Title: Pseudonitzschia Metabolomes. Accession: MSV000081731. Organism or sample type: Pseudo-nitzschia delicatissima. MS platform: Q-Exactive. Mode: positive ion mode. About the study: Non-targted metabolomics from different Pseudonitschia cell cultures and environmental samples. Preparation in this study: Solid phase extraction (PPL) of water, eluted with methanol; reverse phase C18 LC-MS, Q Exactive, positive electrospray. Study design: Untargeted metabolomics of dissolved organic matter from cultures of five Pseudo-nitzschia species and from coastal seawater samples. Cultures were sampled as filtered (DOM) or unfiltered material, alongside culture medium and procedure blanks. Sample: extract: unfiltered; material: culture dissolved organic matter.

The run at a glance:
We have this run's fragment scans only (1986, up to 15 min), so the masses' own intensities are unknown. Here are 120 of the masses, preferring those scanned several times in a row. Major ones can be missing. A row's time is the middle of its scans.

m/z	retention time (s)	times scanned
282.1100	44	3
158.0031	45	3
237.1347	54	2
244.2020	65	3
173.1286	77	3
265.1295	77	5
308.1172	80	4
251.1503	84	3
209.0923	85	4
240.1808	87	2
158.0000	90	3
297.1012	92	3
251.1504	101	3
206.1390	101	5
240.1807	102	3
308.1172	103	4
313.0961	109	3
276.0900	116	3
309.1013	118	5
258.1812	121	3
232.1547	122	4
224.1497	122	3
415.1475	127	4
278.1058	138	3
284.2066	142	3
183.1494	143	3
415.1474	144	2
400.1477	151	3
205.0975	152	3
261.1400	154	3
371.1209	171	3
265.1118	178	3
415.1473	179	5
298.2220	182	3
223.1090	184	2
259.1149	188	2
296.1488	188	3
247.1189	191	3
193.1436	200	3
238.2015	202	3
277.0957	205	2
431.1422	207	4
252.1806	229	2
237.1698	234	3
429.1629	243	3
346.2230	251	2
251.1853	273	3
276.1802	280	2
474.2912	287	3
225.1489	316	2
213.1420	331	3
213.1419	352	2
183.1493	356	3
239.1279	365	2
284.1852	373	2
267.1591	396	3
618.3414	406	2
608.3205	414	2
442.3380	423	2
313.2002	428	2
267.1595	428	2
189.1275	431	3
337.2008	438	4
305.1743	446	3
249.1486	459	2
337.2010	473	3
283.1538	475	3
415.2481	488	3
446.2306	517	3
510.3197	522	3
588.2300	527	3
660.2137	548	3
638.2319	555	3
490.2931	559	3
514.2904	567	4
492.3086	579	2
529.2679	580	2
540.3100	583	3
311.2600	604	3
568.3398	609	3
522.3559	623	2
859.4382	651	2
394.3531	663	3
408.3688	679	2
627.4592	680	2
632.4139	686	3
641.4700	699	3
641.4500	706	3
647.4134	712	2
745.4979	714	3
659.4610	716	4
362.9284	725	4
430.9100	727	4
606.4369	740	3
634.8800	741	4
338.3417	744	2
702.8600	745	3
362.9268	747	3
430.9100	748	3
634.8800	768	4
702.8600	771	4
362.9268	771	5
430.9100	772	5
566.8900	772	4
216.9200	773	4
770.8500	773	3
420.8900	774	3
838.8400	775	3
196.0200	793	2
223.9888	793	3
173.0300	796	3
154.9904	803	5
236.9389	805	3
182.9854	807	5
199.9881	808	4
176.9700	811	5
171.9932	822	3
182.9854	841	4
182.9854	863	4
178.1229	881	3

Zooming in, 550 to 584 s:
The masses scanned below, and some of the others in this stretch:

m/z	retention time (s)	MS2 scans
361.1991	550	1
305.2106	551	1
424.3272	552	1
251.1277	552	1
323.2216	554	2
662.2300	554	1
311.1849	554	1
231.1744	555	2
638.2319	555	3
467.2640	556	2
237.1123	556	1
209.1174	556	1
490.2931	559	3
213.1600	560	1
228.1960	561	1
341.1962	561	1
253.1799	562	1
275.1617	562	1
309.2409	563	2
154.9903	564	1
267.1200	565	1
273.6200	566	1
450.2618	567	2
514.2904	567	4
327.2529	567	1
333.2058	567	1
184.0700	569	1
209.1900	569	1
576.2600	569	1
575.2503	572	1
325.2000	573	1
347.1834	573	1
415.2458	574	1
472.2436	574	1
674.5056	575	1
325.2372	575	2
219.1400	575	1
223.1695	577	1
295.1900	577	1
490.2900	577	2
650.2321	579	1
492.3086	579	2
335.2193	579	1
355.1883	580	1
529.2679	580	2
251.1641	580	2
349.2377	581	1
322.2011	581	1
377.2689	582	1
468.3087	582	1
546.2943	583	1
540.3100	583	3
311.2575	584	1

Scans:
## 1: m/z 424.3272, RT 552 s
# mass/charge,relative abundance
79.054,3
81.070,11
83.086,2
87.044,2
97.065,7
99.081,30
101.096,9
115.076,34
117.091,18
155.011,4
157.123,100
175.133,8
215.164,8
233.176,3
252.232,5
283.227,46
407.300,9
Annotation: Tentatively C=CCOCC(C)OCC(C)OCC(C)OCC(C)OCC(C)OCC(C)O (C21H42O7, [M+NH4]+). Class: Organooxygen compounds.
Fragment ions:
407.300: C21H43O7+ (loss of NH3)
215.164: C12H23O3+
175.133: C9H19O3+
157.123: C9H17O2+
117.091: C6H13O2+
115.076: C6H11O2+
101.096: C6H13O+
99.081: C6H11O+
97.065: C6H9O+
81.070: C6H9+
Ranked candidates for C21H42O7 [M+NH4]+:
C=CCOCC(C)OCC(C)OCC(C)OCC(C)OCC(C)OCC(C)O, p=0.61
none of these, p=0.39

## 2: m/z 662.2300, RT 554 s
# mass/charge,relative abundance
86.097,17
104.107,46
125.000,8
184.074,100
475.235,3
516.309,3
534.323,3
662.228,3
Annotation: Fragments with one fitting formula: 104.107 C5H14NO+, 86.097 C5H12N+. Possible markers: 104.107 (choline).

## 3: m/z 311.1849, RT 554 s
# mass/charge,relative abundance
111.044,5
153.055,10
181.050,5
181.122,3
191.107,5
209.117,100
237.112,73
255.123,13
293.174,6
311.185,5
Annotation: C17H27O5+; most likely C17H26O5 as [M+H]+. No structure assigned.
Fragment ions:
311.185: precursor
293.174: C17H25O4+ (loss of H2O)
255.123: C13H19O5+ (loss of C4H8)
237.112: C13H17O4+ (loss of C4H10O)
209.117: C12H17O3+
191.107: C12H15O2+
181.050: C9H9O4+
153.055: C8H9O3+
111.044: C6H7O2+

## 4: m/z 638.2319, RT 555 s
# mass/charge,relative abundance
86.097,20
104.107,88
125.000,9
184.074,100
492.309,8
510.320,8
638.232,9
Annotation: Fragments with one fitting formula: 104.107 C5H14NO+, 86.097 C5H12N+. Possible markers: 104.107 (choline).

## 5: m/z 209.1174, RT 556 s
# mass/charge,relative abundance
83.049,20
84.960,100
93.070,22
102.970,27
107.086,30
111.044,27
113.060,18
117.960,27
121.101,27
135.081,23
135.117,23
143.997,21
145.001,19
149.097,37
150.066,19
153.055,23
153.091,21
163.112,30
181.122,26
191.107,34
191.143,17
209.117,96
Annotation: Ion formula C12H17O3+; adduct and structure open.
Fragment ions:
209.117: precursor
191.107: C12H15O2+ (loss of H2O)
181.122: C11H17O2+ (loss of CO)
163.112: C11H15O+ (loss of CH2O2)
153.091: C9H13O2+ (loss of C3H4O)
153.055: C8H9O3+ (loss of C4H8)
149.097: C10H13O+ (loss of C2H4O2)
135.117: C10H15+ (loss of C2H2O3)
135.081: C9H11O+ (loss of C3H6O2)
121.101: C9H13+ (loss of C3H4O3)
113.060: C6H9O2+ (loss of C6H8O)
111.044: C6H7O2+ (loss of C6H10O)
107.086: C8H11+
93.070: C7H9+
83.049: C5H7O+

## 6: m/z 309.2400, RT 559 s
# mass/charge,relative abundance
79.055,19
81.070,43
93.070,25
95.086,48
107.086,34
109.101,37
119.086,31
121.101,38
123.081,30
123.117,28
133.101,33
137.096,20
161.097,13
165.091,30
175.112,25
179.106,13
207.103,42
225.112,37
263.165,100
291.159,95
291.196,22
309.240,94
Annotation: Best ion formula, uncertain: C17H34NaO3+. This ion alone may not settle the call.

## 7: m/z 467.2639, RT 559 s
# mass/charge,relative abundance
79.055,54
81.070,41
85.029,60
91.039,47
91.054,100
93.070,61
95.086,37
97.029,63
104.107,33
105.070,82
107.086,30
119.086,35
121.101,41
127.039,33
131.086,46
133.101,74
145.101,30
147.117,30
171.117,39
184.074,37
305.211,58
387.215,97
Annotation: Precursor loses C6H10O5 to 305.211. Fragments with one fitting formula: 171.117 C13H15+, 147.117 C11H15+, 145.101 C11H13+, 133.101 C10H13+, 131.086 C10H11+, 127.039 C6H7O3+, 121.101 C9H13+, 119.086 C9H11+, 107.086 C8H11+, 105.070 C8H9+, 104.107 C5H14NO+, 97.029 C5H5O2+, 95.086 C7H11+, 93.070 C7H9+, 91.054 C7H7+, 91.039 C3H7O3+, 85.029 C4H5O2+, 81.070 C6H9+, 79.055 C6H7+. Possible markers: 104.107 (choline), 91.054 (benzyl or tropylium).

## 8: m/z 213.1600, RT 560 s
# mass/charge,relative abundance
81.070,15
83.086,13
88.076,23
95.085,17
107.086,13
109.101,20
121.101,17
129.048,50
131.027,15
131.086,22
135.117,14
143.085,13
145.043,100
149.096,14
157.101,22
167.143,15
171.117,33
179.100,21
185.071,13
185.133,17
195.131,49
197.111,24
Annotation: Best ion formula, uncertain: C11H21N2O2+. This spectrum alone may not be enough to confirm it.

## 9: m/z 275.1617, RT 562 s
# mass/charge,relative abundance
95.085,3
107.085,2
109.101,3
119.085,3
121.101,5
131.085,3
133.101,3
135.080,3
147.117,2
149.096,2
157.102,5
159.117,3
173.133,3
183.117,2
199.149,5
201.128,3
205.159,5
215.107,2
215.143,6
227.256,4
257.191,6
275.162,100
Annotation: Best ion formula, uncertain: C15H24NaO3+.
Fragment ions:
275.162: precursor
215.143: C15H19O+
205.159: C14H21O+ (loss of CH3NaO2)
201.128: C14H17O+
199.149: C15H19+
183.117: C14H15+
173.133: C13H17+
159.117: C12H15+
157.102: C12H13+
149.096: C10H13O+
147.117: C11H15+
135.080: C9H11O+
133.101: C10H13+
131.085: C10H11+
121.101: C9H13+
119.085: C9H11+
109.101: C8H13+
107.085: C8H11+
95.085: C7H11+

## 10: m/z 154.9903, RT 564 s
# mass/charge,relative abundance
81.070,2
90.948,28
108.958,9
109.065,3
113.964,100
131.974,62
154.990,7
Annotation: Reads as iron adduct ion (FeC4H7N2O+).

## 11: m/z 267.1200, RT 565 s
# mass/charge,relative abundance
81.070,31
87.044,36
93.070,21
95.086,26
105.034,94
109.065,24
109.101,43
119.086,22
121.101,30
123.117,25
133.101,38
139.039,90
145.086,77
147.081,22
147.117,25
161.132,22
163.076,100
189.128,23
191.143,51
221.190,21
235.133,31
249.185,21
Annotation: Fragments with one fitting formula: 145.086 C7H13O3+, 123.117 C9H15+, 121.101 C9H13+, 109.101 C8H13+, 109.065 C7H9O+, 95.086 C7H11+, 93.070 C7H9+, 87.044 C4H7O2+, 81.070 C6H9+.

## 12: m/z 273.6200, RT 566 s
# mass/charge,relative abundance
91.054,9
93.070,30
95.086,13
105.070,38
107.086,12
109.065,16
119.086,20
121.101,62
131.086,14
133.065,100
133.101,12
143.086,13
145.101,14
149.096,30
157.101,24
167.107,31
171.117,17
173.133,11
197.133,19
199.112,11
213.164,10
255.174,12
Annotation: No confident match or formula.

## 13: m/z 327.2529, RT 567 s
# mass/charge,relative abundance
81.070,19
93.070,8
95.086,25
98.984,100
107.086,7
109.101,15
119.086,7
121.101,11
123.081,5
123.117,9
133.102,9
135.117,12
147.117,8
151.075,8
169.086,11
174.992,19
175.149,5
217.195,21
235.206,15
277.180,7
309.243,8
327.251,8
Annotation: Ion formula C19H35O4+; adduct and structure open.
Fragment ions:
327.251: precursor
309.243: C19H33O3+ (loss of H2O)
235.206: C16H27O+ (loss of C3H8O3)
217.195: C16H25+
175.149: C13H19+
169.086: C9H13O3+
151.075: C9H11O2+
147.117: C11H15+
135.117: C10H15+
133.102: C10H13+
123.117: C9H15+
123.081: C8H11O+
121.101: C9H13+
119.086: C9H11+
109.101: C8H13+
107.086: C8H11+
95.086: C7H11+
93.070: C7H9+
81.070: C6H9+

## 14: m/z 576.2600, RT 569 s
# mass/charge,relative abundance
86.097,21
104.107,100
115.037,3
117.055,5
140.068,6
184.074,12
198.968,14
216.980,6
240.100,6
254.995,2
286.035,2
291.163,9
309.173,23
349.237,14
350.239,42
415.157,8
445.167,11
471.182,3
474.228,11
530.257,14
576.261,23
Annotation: Fragments with one fitting formula: 104.107 C5H14NO+, 86.097 C5H12N+. Possible markers: 104.107 (choline).

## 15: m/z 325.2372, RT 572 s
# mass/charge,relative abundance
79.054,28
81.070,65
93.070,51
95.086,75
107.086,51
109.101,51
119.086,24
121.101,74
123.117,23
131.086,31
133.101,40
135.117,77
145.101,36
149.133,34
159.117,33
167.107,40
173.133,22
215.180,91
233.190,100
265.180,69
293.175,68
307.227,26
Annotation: Likely the lipid MG 16:3 (C19H32O4, [M+H]+).
Fragment ions:
307.227: C19H31O3+ (loss of H2O)
265.180: C16H25O3+ (loss of C3H8O)
233.190: C16H25O+ (loss of C3H8O3)
215.180: C16H23+
173.133: C13H17+
167.107: C10H15O2+
159.117: C12H15+
149.133: C11H17+
145.101: C11H13+
135.117: C10H15+
133.101: C10H13+
131.086: C10H11+
123.117: C9H15+
121.101: C9H13+
119.086: C9H11+
109.101: C8H13+
107.086: C8H11+
95.086: C7H11+
93.070: C7H9+
81.070: C6H9+
79.054: C6H7+

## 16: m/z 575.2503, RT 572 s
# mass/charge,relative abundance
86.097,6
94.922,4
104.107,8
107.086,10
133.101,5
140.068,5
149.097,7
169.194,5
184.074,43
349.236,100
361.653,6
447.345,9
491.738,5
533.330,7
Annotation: Fragments with one fitting formula: 149.097 C10H13O+, 133.101 C10H13+, 107.086 C8H11+, 104.107 C5H14NO+, 86.097 C5H12N+.

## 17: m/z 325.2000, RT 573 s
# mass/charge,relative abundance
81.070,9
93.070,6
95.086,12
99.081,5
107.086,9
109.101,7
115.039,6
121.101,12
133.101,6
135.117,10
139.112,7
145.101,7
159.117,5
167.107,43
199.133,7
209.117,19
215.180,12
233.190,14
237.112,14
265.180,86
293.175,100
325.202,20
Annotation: C18H29O5+; most likely C18H28O5 as [M+H]+. No structure assigned.
Fragment ions:
325.202: precursor
293.175: C17H25O4+ (loss of CH4O)
265.180: C16H25O3+ (loss of C2H4O2)
237.112: C13H17O4+ (loss of C5H12O)
233.190: C16H25O+ (loss of C2H4O4)
215.180: C16H23+
209.117: C12H17O3+
199.133: C11H19O3+
167.107: C10H15O2+
159.117: C12H15+
145.101: C11H13+
139.112: C9H15O+
135.117: C10H15+
133.101: C10H13+
121.101: C9H13+
115.039: C5H7O3+
109.101: C8H13+
107.086: C8H11+
99.081: C6H11O+
95.086: C7H11+
93.070: C7H9+
81.070: C6H9+

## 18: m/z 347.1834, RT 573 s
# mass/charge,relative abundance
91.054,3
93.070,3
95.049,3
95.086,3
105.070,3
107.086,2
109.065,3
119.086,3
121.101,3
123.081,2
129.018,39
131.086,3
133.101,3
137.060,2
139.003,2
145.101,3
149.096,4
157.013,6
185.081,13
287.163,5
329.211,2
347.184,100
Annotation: Best ion formula, uncertain: C18H28NaO5+.
Fragment ions:
347.184: precursor
185.081: C9H13O4+
157.013: C6H5O5+
149.096: C10H13O+
145.101: C11H13+
137.060: C8H9O2+
133.101: C10H13+
131.086: C10H11+
129.018: C5H5O4+
123.081: C8H11O+
121.101: C9H13+
119.086: C9H11+
109.065: C7H9O+
107.086: C8H11+
105.070: C8H9+
95.086: C7H11+
95.049: C6H7O+
93.070: C7H9+
91.054: C7H7+

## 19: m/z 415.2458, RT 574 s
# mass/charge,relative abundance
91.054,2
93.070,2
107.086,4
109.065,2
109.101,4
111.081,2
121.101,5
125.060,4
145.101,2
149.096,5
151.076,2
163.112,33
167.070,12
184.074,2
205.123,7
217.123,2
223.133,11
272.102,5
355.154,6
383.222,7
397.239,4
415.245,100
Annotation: Candidate ion formulas, none certain: C18H40O8P+, score 0.69; C20H35N2O7+, score 0.12; C23H36NaO5+, score 0.10. The first would be C18H39O8P as [M+H]+. Assuming C18H40O8P+: fragment formulas: 223.133 C13H19O3+, 217.123 C14H17O2+, 205.123 C13H17O2+, 167.070 C9H11O3+, 163.112 C11H15O+, 151.076 C9H11O2+, 149.096 C10H13O+, 145.101 C11H13+, 125.060 C7H9O2+, 121.101 C9H13+, 111.081 C7H11O+, 109.101 C8H13+, 109.065 C7H9O+, 107.086 C8H11+, 93.070 C7H9+, 91.054 C7H7+.

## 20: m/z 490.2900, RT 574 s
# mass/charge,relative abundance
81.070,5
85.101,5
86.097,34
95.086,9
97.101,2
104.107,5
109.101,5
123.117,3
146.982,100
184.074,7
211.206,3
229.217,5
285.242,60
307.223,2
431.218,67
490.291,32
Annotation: Tentatively the lipid LPC 14:0 (C22H46NO7P, [M+Na]+).
Fragment ions:
490.291: precursor
431.218: C19H37NaO7P+ (loss of C3H9N)
285.242: C17H33O3+
229.217: C14H29O2+
146.982: C2H5NaO4P+
109.101: C8H13+
104.107: C5H14NO+
95.086: C7H11+
86.097: C5H12N+
85.101: C6H13+
81.070: C6H9+

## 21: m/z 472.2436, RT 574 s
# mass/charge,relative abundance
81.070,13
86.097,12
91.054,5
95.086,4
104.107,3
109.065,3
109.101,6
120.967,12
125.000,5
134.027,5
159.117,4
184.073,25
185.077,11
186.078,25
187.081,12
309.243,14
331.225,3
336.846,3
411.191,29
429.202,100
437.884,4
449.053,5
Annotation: Likely the lipid LPE 16:2 (C21H40NO7P, [M+Na]+).
Fragment ions:
429.202: C19H35NaO7P+ (loss of C2H5N)
411.191: C19H33NaO6P+ (loss of C2H7NO)
309.243: C19H33O3+
109.101: C8H13+
91.054: C7H7+
86.097: C5H12N+
81.070: C6H9+

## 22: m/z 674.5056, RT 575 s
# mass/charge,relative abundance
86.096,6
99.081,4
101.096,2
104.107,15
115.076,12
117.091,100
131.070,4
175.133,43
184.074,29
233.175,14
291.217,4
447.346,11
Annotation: [M+NH4]+ of C33H68O12; probably PPG (11), CC(O)COC(C)COC(C)COC(C)COC(C)COC(C)COC(C)COC(C)COC(C)COC(C)COC(C)CO or a near isomer. Class: Organooxygen compounds.
Fragment ions:
233.175: C12H25O4+
175.133: C9H19O3+
131.070: C6H11O3+
117.091: C6H13O2+
115.076: C6H11O2+
Ranked candidates for C33H68O12 [M+NH4]+:
PPG (11), CC(O)COC(C)COC(C)COC(C)COC(C)COC(C)COC(C)COC(C)COC(C)COC(C)COC(C)CO, p=0.42
none of these, p=0.58

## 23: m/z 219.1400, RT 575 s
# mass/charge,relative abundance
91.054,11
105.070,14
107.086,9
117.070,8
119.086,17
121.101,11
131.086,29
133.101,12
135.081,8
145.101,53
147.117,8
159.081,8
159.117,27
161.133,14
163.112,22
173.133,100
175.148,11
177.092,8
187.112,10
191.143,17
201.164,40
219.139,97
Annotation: Fragments with one fitting formula: 173.133 C13H17+, 163.112 C11H15O+, 161.133 C12H17+, 159.117 C12H15+, 145.101 C11H13+, 135.081 C9H11O+, 133.101 C10H13+, 131.086 C10H11+, 121.101 C9H13+, 119.086 C9H11+, 117.070 C9H9+, 105.070 C8H9+, 91.054 C7H7+.

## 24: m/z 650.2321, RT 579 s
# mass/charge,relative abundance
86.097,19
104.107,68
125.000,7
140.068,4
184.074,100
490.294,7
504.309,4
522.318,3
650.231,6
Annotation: Fragments with one fitting formula: 104.107 C5H14NO+, 86.097 C5H12N+. Possible markers: 104.107 (choline).

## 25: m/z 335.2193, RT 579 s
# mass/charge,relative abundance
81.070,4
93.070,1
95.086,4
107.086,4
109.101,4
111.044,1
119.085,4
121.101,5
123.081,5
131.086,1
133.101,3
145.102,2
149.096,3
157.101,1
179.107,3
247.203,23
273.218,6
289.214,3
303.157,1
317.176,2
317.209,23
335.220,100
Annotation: C18H32NaO4+; most likely C18H32O4 as [M+Na]+. No structure assigned.
Fragment ions:
335.220: precursor
317.209: C18H30NaO3+ (loss of H2O)
289.214: C17H30NaO2+ (loss of CH2O2)
273.218: C17H30NaO+ (loss of CH2O3)
247.203: C15H28NaO+ (loss of C3H4O3)
179.107: C11H15O2+
157.101: C12H13+
149.096: C10H13O+
145.102: C11H13+
133.101: C10H13+
131.086: C10H11+
123.081: C8H11O+
121.101: C9H13+
119.085: C9H11+
111.044: C6H7O2+
109.101: C8H13+
107.086: C8H11+
95.086: C7H11+
93.070: C7H9+
81.070: C6H9+

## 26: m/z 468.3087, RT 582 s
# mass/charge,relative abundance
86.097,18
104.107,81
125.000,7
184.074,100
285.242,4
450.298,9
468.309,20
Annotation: Comes out with scan 20, and the two masses fit one molecule, C22H46NO7P, as [M+Na]+ there and [M+H]+ here. [M+H]+ of LPC 14:0, C22H46NO7P (rule-based lipid annotation). The spectrum gives chain length, not branching or attachment site.
Fragment ions:
468.309: precursor
450.298: C22H45NO6P+ (loss of H2O)
184.074: C5H15NO4P+
125.000: C2H6O4P+
104.107: C5H14NO+
86.097: C5H12N+

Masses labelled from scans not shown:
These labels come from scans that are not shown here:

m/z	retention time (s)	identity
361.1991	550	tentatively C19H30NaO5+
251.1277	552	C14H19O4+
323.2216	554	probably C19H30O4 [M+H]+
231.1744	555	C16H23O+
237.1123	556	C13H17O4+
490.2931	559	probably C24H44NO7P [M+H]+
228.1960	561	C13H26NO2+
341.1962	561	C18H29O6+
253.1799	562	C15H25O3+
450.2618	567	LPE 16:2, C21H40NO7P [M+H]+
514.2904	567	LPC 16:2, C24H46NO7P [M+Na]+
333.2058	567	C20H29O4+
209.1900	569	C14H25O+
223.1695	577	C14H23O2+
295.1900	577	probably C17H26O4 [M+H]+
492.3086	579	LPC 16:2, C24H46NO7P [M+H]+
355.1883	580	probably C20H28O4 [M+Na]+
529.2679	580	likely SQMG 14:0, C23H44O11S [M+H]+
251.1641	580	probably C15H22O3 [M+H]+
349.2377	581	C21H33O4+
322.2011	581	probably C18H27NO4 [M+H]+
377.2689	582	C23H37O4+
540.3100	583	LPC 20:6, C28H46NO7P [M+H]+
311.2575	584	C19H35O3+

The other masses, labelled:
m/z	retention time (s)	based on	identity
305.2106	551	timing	probably [M+H-H2O]+ of the molecule that gives 323.2216 (C19H30O4)
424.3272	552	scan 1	tentatively C=CCOCC(C)OCC(C)OCC(C)OCC(C)OCC(C)OCC(C)O, C21H42O7 [M+NH4]+, usually a lab contaminant
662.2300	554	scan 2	no label
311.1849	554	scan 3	probably C17H26O5 [M+H]+
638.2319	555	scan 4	no label
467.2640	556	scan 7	no label
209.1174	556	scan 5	C12H17O3+
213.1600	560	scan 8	tentatively C11H21N2O2+
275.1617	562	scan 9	tentatively C15H24NaO3+
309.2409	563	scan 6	tentatively C17H34NaO3+
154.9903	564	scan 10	probably an iron adduct ion
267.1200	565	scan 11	no label
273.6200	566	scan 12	no label
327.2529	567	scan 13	C19H35O4+
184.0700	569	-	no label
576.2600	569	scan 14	no label
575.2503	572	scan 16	no label
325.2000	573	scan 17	probably C18H28O5 [M+H]+
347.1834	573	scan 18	tentatively C18H28NaO5+
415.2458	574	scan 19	no label
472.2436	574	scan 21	likely LPE 16:2, C21H40NO7P [M+Na]+
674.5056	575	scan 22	likely PPG (11) or an isomer, C33H68O12 [M+NH4]+, usually a lab contaminant
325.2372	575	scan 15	likely MG 16:3, C19H32O4 [M+H]+
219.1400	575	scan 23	no label
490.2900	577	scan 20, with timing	probably [M+Na]+ of the molecule that gives 468.3087 (LPC 14:0)
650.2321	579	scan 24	no label
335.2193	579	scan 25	probably C18H32O4 [M+Na]+
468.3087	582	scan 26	LPC 14:0, C22H46NO7P [M+H]+
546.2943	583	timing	probably [M+NH4]+ of the molecule that gives 529.2679 (likely SQMG 14:0)

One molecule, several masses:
- At 554 s, 2 masses probably come from one molecule, C19H30O4: 323.2216 [M+H]+ and 305.2106 [M+H-H2O]+.
- At 580 s, 2 masses probably come from one molecule, likely SQMG 14:0 (C23H44O11S): 529.2679 [M+H]+ and 546.2943 [M+NH4]+.
- At 582 s, 2 masses probably come from one molecule, LPC 14:0 (C22H46NO7P): 468.3087 [M+H]+ and 490.2900 [M+Na]+.